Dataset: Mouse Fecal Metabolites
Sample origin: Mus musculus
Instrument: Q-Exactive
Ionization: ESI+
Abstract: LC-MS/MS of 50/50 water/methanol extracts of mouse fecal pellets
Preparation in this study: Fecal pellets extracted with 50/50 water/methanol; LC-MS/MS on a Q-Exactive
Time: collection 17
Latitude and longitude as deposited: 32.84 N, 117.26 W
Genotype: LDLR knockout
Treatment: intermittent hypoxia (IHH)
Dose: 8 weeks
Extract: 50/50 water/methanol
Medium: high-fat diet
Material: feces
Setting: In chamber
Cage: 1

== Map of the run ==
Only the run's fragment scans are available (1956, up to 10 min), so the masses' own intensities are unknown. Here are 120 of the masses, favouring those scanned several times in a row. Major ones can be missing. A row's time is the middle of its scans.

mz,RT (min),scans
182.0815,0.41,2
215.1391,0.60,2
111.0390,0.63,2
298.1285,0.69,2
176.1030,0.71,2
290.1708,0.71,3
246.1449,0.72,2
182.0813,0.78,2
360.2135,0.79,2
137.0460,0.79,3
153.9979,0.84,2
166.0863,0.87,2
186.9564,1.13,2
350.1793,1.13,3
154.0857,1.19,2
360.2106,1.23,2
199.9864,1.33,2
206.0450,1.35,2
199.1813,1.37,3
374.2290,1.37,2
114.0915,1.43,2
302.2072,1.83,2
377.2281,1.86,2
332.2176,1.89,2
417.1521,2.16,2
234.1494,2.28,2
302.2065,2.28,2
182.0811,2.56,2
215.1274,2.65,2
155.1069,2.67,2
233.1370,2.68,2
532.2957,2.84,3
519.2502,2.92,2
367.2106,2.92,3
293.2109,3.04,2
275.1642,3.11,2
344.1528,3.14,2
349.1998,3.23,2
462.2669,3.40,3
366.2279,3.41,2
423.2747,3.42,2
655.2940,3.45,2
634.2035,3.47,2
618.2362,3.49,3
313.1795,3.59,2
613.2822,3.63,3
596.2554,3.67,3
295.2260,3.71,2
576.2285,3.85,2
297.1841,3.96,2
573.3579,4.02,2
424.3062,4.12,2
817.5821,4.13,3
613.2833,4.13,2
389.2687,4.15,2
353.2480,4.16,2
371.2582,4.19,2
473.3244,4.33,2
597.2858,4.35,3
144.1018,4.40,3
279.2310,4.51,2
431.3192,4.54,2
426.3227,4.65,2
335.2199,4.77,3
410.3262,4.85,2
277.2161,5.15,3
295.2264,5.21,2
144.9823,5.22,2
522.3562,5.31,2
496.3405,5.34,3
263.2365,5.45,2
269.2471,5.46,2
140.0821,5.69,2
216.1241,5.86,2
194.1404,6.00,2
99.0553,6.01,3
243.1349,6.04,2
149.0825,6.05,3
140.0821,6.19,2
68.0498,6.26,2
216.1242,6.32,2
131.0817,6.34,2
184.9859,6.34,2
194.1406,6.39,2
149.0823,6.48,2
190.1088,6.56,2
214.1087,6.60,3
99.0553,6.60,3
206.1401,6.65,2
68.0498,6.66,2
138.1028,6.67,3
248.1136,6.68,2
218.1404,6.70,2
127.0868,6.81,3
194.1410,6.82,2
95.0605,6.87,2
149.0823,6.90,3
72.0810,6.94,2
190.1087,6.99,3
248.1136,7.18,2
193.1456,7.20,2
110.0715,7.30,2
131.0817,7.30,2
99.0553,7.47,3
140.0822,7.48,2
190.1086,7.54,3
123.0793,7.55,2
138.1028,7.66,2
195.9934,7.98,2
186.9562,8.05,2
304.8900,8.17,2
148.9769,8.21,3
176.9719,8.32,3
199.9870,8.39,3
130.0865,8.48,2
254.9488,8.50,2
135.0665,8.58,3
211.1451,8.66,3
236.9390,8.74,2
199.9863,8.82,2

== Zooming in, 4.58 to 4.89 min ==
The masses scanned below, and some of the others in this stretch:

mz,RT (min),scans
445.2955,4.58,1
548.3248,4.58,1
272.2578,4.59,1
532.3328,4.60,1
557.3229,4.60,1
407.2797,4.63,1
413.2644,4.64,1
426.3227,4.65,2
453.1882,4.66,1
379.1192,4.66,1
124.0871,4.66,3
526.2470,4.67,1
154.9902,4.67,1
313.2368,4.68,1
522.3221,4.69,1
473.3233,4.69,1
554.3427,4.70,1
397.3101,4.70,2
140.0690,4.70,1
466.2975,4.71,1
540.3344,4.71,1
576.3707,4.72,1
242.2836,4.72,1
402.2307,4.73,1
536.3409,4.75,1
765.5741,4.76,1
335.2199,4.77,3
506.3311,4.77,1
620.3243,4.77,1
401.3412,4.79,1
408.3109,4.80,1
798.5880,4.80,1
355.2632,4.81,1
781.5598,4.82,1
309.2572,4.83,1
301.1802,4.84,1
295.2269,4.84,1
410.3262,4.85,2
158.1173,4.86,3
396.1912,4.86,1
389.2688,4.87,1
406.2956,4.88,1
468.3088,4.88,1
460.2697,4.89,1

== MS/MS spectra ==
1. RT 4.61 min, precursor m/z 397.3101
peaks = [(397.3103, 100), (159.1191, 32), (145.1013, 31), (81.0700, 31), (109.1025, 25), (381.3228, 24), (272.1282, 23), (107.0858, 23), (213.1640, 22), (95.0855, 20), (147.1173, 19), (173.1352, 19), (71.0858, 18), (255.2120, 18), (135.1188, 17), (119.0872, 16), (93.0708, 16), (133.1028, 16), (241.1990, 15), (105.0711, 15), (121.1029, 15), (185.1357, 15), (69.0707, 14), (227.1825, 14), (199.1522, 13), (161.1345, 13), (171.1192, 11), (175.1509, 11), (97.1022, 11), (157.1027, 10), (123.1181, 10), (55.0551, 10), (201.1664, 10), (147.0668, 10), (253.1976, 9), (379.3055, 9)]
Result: Ion formula C27H41O2+; adduct and structure open. This scan alone may not settle the call.

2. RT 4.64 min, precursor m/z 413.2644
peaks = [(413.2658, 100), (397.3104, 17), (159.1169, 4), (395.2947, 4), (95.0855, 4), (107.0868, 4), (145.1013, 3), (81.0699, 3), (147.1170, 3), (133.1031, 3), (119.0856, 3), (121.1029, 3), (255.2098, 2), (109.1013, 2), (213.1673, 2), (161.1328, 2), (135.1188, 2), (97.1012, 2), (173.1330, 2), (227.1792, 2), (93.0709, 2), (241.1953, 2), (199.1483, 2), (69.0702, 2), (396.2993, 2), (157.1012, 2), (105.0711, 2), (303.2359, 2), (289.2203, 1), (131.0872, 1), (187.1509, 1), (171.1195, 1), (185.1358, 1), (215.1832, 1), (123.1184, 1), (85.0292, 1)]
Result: Ion formula C24H38NaO4+; adduct and structure open.

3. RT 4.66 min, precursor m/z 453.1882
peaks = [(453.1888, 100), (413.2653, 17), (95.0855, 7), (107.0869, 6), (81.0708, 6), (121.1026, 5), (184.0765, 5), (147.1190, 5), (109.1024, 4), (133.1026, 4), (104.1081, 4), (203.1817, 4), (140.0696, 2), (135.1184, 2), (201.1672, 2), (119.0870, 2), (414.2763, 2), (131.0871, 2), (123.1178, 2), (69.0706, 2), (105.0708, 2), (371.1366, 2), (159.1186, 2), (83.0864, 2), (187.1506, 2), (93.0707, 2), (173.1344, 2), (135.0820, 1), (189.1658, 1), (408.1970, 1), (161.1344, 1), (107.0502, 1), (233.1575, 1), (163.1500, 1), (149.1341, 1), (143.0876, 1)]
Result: Fragments with one fitting formula: 123.1178 C9H15+, 107.0502 C7H7O+, 105.0708 C8H9+, 95.0855 C7H11+, 93.0707 C7H9+, 83.0864 C6H11+, 81.0708 C6H9+, 69.0706 C5H9+. Formula: undetermined. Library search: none.

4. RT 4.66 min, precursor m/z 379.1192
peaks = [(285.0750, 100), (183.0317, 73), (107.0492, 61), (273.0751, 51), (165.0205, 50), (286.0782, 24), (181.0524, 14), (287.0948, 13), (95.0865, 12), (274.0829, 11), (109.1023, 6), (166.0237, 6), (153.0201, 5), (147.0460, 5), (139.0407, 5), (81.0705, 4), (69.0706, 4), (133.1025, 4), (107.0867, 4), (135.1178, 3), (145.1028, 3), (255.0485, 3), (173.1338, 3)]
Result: Fragments with one fitting formula: 109.1023 C8H13+, 95.0865 C7H11+. Formula: undetermined. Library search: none.

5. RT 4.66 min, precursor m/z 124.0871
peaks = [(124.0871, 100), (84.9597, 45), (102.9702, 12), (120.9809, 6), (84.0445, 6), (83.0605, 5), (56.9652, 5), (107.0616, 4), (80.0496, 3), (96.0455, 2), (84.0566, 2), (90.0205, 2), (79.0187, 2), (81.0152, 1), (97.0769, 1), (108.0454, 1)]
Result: Ion formula probably C6H10N3+. This spectrum alone may not be enough to confirm it.

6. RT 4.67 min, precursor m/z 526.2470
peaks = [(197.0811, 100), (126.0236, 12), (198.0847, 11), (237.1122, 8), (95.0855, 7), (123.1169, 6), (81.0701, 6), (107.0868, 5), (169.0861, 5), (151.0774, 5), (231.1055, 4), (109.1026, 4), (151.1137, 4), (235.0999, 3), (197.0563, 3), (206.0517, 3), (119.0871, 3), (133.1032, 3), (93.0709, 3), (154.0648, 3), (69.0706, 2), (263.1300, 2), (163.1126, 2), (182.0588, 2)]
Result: Fragments with one fitting formula: 123.1169 C9H15+, 95.0855 C7H11+, 81.0701 C6H9+. Formula: undetermined. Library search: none.

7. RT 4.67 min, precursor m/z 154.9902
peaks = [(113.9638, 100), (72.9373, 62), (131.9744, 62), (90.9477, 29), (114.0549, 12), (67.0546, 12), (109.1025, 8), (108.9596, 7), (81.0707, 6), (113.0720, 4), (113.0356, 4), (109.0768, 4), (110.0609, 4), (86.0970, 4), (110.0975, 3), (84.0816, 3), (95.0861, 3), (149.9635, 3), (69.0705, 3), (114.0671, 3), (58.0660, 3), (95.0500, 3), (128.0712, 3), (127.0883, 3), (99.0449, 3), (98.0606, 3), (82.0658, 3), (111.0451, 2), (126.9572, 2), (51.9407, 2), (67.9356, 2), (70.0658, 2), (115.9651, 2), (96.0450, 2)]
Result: Likely inorganic or metal-containing ion.

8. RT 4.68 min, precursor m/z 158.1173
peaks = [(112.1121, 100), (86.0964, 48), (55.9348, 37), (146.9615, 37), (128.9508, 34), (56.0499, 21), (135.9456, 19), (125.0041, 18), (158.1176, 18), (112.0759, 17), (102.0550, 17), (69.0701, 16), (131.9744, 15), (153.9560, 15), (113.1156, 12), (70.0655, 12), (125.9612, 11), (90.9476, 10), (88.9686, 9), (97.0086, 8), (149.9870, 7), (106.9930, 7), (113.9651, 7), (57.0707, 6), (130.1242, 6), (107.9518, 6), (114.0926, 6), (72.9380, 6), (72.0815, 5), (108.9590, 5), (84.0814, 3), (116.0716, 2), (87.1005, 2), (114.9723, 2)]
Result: C8H16NO2+; most likely C8H15NO2 as [M+H]+. No structure assigned.
Annotated peaks: 56.0499 C3H6N+ (loss of C5H10O2); 57.0707 C4H9+ (loss of C4H7NO2); 69.0701 C5H9+ (loss of C3H7NO2); 70.0655 C4H8N+ (loss of C4H8O2); 72.0815 C4H10N+ (loss of C4H6O2); 86.0964 C5H12N+ (loss of C3H4O2); 102.0550 C4H8NO2+ (loss of C4H8); 112.0759 C6H10NO+ (loss of C2H6O); 112.1121 C7H14N+ (loss of CH2O2); 158.1176 precursor

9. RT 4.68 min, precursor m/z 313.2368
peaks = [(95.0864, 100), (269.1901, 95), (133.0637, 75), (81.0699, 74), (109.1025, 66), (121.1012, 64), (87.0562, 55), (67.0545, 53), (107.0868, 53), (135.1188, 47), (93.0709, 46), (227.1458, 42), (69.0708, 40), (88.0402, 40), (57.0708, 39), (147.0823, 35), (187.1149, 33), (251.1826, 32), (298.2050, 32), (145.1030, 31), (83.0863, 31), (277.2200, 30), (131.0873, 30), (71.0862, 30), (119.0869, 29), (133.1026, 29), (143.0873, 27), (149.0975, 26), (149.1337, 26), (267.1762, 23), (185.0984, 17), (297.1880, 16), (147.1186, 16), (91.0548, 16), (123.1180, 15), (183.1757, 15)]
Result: Ion formula C18H33O4+; adduct and structure open. This scan alone may not settle the call.

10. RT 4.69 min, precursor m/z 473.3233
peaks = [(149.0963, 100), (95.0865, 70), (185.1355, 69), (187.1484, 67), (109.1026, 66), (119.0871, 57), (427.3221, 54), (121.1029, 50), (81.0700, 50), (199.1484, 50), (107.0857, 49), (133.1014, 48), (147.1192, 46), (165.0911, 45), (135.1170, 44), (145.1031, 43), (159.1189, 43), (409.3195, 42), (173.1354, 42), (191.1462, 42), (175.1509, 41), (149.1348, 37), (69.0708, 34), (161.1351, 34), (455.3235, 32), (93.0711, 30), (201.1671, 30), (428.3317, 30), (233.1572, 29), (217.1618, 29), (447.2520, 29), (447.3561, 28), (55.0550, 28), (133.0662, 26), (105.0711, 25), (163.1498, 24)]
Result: C29H45O5+; most likely C29H44O5 as [M+H]+. No structure assigned.

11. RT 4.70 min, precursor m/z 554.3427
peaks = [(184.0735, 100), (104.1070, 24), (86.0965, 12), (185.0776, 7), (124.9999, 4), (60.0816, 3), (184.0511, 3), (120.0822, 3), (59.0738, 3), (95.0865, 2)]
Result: Tentatively the lipid PC 18:0;O (C26H52NO9P, [M+H]+).
Annotated peaks: 86.0965 C5H12N+; 104.1070 C5H14NO+; 124.9999 C2H6O4P+; 184.0735 C5H15NO4P+

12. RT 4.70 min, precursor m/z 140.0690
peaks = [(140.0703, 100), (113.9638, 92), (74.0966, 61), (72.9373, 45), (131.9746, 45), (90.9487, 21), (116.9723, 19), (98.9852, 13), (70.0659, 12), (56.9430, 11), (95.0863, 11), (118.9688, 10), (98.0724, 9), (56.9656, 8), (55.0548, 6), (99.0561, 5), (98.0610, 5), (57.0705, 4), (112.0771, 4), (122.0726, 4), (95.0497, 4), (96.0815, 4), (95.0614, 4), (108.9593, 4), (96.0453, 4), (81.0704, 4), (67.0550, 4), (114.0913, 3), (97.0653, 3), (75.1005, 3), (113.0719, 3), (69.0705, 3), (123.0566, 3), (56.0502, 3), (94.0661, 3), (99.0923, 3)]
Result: Fragments with one fitting formula: 99.0561 C4H7N2O+, 98.0610 C5H8NO+, 70.0659 C4H8N+, 55.0548 C4H7+. Formula: undetermined. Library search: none.

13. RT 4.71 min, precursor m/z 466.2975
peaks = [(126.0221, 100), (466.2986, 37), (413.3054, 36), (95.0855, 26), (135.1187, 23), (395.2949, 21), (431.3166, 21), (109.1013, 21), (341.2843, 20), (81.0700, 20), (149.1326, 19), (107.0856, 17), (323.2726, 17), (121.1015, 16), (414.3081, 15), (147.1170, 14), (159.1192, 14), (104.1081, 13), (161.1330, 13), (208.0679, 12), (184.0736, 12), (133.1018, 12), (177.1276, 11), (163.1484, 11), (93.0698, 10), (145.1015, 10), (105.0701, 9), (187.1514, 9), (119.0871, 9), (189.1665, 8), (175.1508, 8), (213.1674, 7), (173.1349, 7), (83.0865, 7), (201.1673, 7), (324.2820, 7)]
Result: Likely Taurolithocholic acid, CC(CCC(=O)NCCS(=O)(=O)O)C1CCC2C3CCC4CC(O)CCC4(C)C3CCC12C or a close isomer (C26H45NO5S, [M+H-H2O]+). This scan alone may not settle the call.
Annotated peaks: 81.0700 C6H9+; 83.0865 C6H11+; 93.0698 C7H9+; 95.0855 C7H11+; 105.0701 C8H9+; 107.0856 C8H11+; 109.1013 C8H13+; 121.1015 C9H13+; 126.0221 C2H8NO3S+; 133.1018 C10H13+; 145.1015 C11H13+; 147.1170 C11H15+; 149.1326 C11H17+; 161.1330 C12H17+; 163.1484 C12H19+; 173.1349 C10H21S+; 175.1508 C10H23S+; 177.1276 C12H17O+; 187.1514 C11H23S+; 189.1665 C11H25S+; 201.1673 C12H25S+; 213.1674 C13H25S+; 323.2726 C24H35+; 341.2843 C24H37O+ (loss of C2H7NO3S); 466.2986 precursor
Possible structures (probability): Taurolithocholic acid, CC(CCC(=O)NCCS(=O)(=O)O)C1CCC2C3CCC4CC(O)CCC4(C)C3CCC12C as [M+H-H2O]+, p=25%; CC(CCC(=O)NCCS(=O)(=O)O)C1CCC2=C3CCC4CCCCC4(C)C3CCC21C as [M+H]+ (in silico), p=3%; none of these, p=72%

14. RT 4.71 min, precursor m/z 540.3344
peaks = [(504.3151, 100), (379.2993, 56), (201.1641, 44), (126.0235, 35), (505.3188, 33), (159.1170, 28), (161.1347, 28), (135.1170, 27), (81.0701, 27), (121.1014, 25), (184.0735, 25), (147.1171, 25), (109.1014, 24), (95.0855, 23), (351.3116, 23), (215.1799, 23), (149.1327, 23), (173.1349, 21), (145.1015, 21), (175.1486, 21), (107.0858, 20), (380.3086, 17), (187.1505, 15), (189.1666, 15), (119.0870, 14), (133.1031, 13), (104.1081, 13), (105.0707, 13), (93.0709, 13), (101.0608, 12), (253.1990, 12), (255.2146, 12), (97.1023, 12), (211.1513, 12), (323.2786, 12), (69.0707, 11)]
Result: Ion formula C29H50NO6S+; adduct and structure open. Class: Steroids and steroid derivatives. This scan alone may not settle the call.
Annotated peaks: 69.0707 C5H9+; 81.0701 C6H9+; 93.0709 C7H9+; 95.0855 C7H11+; 101.0608 C5H9O2+; 105.0707 C8H9+; 107.0858 C8H11+; 109.1014 C8H13+; 121.1014 C9H13+; 135.1170 C10H15+; 145.1015 C11H13+; 147.1171 C11H15+; 149.1327 C11H17+; 159.1170 C12H15+; 173.1349 C10H21S+; 175.1486 C13H19+; 189.1666 C11H25S+; 201.1641 C15H21+; 211.1513 C13H23S+; 215.1799 C16H23+; 253.1990 C16H29S+; 255.2146 C16H31S+; 323.2786 C21H39S+; 379.2993 C27H39O+; 380.3086 C27H40O+•; 504.3151 C29H46NO4S+ (loss of 2 H2O)

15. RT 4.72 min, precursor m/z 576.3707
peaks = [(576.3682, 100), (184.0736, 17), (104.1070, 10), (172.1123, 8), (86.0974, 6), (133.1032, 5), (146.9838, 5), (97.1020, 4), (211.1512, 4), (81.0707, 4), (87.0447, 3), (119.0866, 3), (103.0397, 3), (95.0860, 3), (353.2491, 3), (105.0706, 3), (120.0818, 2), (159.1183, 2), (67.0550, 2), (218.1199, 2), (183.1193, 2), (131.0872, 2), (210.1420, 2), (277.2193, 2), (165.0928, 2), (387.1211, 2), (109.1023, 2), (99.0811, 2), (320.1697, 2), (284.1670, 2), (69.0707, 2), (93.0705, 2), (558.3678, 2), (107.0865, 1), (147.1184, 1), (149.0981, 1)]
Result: Fragments with one fitting formula: 172.1123 C12H14N+, 120.0818 C8H10N+, 107.0865 C8H11+, 105.0706 C8H9+, 104.1070 C5H14NO+, 103.0397 C4H7O3+, 99.0811 C6H11O+, 97.1020 C7H13+, 95.0860 C7H11+, 93.0705 C7H9+, 87.0447 C4H7O2+, 86.0974 C5H12N+, 81.0707 C6H9+, 69.0707 C5H9+, 67.0550 C5H7+. Formula: undetermined. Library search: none.

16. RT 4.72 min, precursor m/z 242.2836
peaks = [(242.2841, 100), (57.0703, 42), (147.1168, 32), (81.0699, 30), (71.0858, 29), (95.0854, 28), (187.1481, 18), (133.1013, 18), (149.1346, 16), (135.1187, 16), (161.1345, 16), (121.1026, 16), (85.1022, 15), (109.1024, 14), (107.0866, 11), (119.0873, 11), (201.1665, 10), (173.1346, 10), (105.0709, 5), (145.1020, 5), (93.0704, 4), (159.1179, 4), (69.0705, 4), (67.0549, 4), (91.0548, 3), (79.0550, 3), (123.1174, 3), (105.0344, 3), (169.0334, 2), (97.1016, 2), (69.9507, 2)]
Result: Ion formula C16H36N+; adduct and structure open. This scan alone may not settle the call.

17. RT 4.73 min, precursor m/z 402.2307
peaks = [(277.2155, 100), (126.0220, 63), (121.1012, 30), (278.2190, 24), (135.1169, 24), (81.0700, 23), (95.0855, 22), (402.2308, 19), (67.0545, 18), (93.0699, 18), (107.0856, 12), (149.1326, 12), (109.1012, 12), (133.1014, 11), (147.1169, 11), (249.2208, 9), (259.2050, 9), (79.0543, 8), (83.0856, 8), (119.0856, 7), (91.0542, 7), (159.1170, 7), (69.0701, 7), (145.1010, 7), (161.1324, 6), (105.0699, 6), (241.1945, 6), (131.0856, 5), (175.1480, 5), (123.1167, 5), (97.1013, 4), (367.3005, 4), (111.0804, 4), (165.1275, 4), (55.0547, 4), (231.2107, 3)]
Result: Tentatively the lipid FA 18:3;O amide of taurine (C20H35NO5S, [M+H]+).
Annotated peaks: 67.0545 C5H7+; 69.0701 C5H9+; 79.0543 C6H7+; 81.0700 C6H9+; 83.0856 C6H11+; 91.0542 C7H7+; 93.0699 C7H9+; 95.0855 C7H11+; 97.1013 C7H13+; 105.0699 C8H9+; 107.0856 C8H11+; 109.1012 C8H13+; 119.0856 C9H11+; 121.1012 C9H13+; 123.1167 C9H15+; 126.0220 C2H8NO3S+; 131.0856 C10H11+; 133.1014 C10H13+; 135.1169 C10H15+; 145.1010 C11H13+; 147.1169 C11H15+; 149.1326 C11H17+; 159.1170 C12H15+; 161.1324 C12H17+; 175.1480 C13H19+; 241.1945 C18H25+; 249.2208 C17H29O+ (loss of C3H7NO4S); 259.2050 C18H27O+; 277.2155 C18H29O2+ (loss of C2H7NO3S); 402.2308 precursor

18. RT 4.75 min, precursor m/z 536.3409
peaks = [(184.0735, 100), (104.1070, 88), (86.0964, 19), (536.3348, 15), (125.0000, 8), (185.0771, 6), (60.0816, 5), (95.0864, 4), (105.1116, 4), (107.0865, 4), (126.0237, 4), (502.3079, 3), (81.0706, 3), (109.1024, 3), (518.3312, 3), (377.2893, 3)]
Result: Fragments with one fitting formula: 104.1070 C5H14NO+, 86.0964 C5H12N+. Formula: undetermined. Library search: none.

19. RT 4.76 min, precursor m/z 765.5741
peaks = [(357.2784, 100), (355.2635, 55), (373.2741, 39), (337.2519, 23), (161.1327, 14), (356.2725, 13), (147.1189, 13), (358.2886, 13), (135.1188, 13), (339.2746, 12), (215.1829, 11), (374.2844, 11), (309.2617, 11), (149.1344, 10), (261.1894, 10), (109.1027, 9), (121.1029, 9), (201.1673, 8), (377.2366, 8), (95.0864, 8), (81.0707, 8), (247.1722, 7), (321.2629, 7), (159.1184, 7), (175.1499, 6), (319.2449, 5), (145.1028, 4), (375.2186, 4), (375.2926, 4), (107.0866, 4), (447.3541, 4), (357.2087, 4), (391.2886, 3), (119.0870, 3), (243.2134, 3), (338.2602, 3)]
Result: Fragments with one fitting formula: 161.1327 C12H17+, 95.0864 C7H11+, 81.0707 C6H9+. Formula: undetermined. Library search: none.

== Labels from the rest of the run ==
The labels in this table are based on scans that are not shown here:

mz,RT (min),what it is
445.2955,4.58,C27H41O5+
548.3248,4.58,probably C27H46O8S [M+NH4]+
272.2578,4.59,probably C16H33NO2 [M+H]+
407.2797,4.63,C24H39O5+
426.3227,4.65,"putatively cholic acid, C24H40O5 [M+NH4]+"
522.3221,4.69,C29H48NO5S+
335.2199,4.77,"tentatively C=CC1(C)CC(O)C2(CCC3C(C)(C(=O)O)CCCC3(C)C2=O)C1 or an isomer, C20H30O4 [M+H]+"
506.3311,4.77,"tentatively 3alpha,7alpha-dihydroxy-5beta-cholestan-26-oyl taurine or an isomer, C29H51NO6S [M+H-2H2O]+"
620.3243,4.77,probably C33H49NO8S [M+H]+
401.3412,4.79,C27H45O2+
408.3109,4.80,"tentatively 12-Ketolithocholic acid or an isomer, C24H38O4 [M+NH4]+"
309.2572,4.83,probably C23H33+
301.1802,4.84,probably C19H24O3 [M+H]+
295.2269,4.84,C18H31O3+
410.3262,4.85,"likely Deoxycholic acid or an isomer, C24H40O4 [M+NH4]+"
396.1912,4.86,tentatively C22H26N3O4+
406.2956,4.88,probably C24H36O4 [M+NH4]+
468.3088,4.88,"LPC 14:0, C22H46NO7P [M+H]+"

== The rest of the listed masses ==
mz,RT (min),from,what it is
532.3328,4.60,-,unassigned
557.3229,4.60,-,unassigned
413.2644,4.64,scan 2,probably C24H38NaO4+
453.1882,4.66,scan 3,unassigned
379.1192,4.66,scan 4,unassigned
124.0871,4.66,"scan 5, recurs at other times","tentatively C6H10N3+ (perhaps background, or a peak's tail)"
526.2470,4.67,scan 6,unassigned
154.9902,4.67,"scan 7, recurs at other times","probably an inorganic or metal-containing ion (perhaps background, or a peak's tail)"
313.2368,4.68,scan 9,probably C18H33O4+
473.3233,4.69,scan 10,probably C29H44O5 [M+H]+
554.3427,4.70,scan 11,"tentatively PC 18:0;O, C26H52NO9P [M+H]+"
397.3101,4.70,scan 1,probably C27H41O2+
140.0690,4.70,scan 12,unassigned
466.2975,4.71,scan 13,"likely Taurolithocholic acid or an isomer, C26H45NO5S [M+H-H2O]+"
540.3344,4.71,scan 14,probably C29H50NO6S+
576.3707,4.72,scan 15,unassigned
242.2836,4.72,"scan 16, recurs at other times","probably C16H36N+ (perhaps background, or a peak's tail)"
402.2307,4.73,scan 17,"tentatively FA 18:3;O amide of taurine, C20H35NO5S [M+H]+"
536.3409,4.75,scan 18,unassigned
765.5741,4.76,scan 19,unassigned
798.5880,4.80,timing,probably [2M+NH4]+ of the molecule that gives 408.3109 (tentatively 12-Ketolithocholic acid or an isomer)
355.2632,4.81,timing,probably [M+H-2H2O]+ of the molecule that gives 408.3109 (tentatively 12-Ketolithocholic acid or an isomer)
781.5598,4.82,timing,probably [2M+H]+ of the molecule that gives 408.3109 (tentatively 12-Ketolithocholic acid or an isomer)
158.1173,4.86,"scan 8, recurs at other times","probably C8H15NO2 [M+H]+ (perhaps background, or a peak's tail)"
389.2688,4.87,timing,probably [M+H]+ of the molecule that gives 406.2956 (C24H36O4)
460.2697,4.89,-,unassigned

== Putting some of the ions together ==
- At 4.80 min, 4 masses probably come from one molecule, tentatively 12-Ketolithocholic acid or an isomer (C24H38O4): 408.3109 [M+NH4]+, 355.2632 [M+H-2H2O]+, 781.5598 [2M+H]+ and 798.5880 [2M+NH4]+.
- At 4.88 min, 2 masses probably come from one molecule, C24H36O4: 406.2956 [M+NH4]+ and 389.2688 [M+H]+.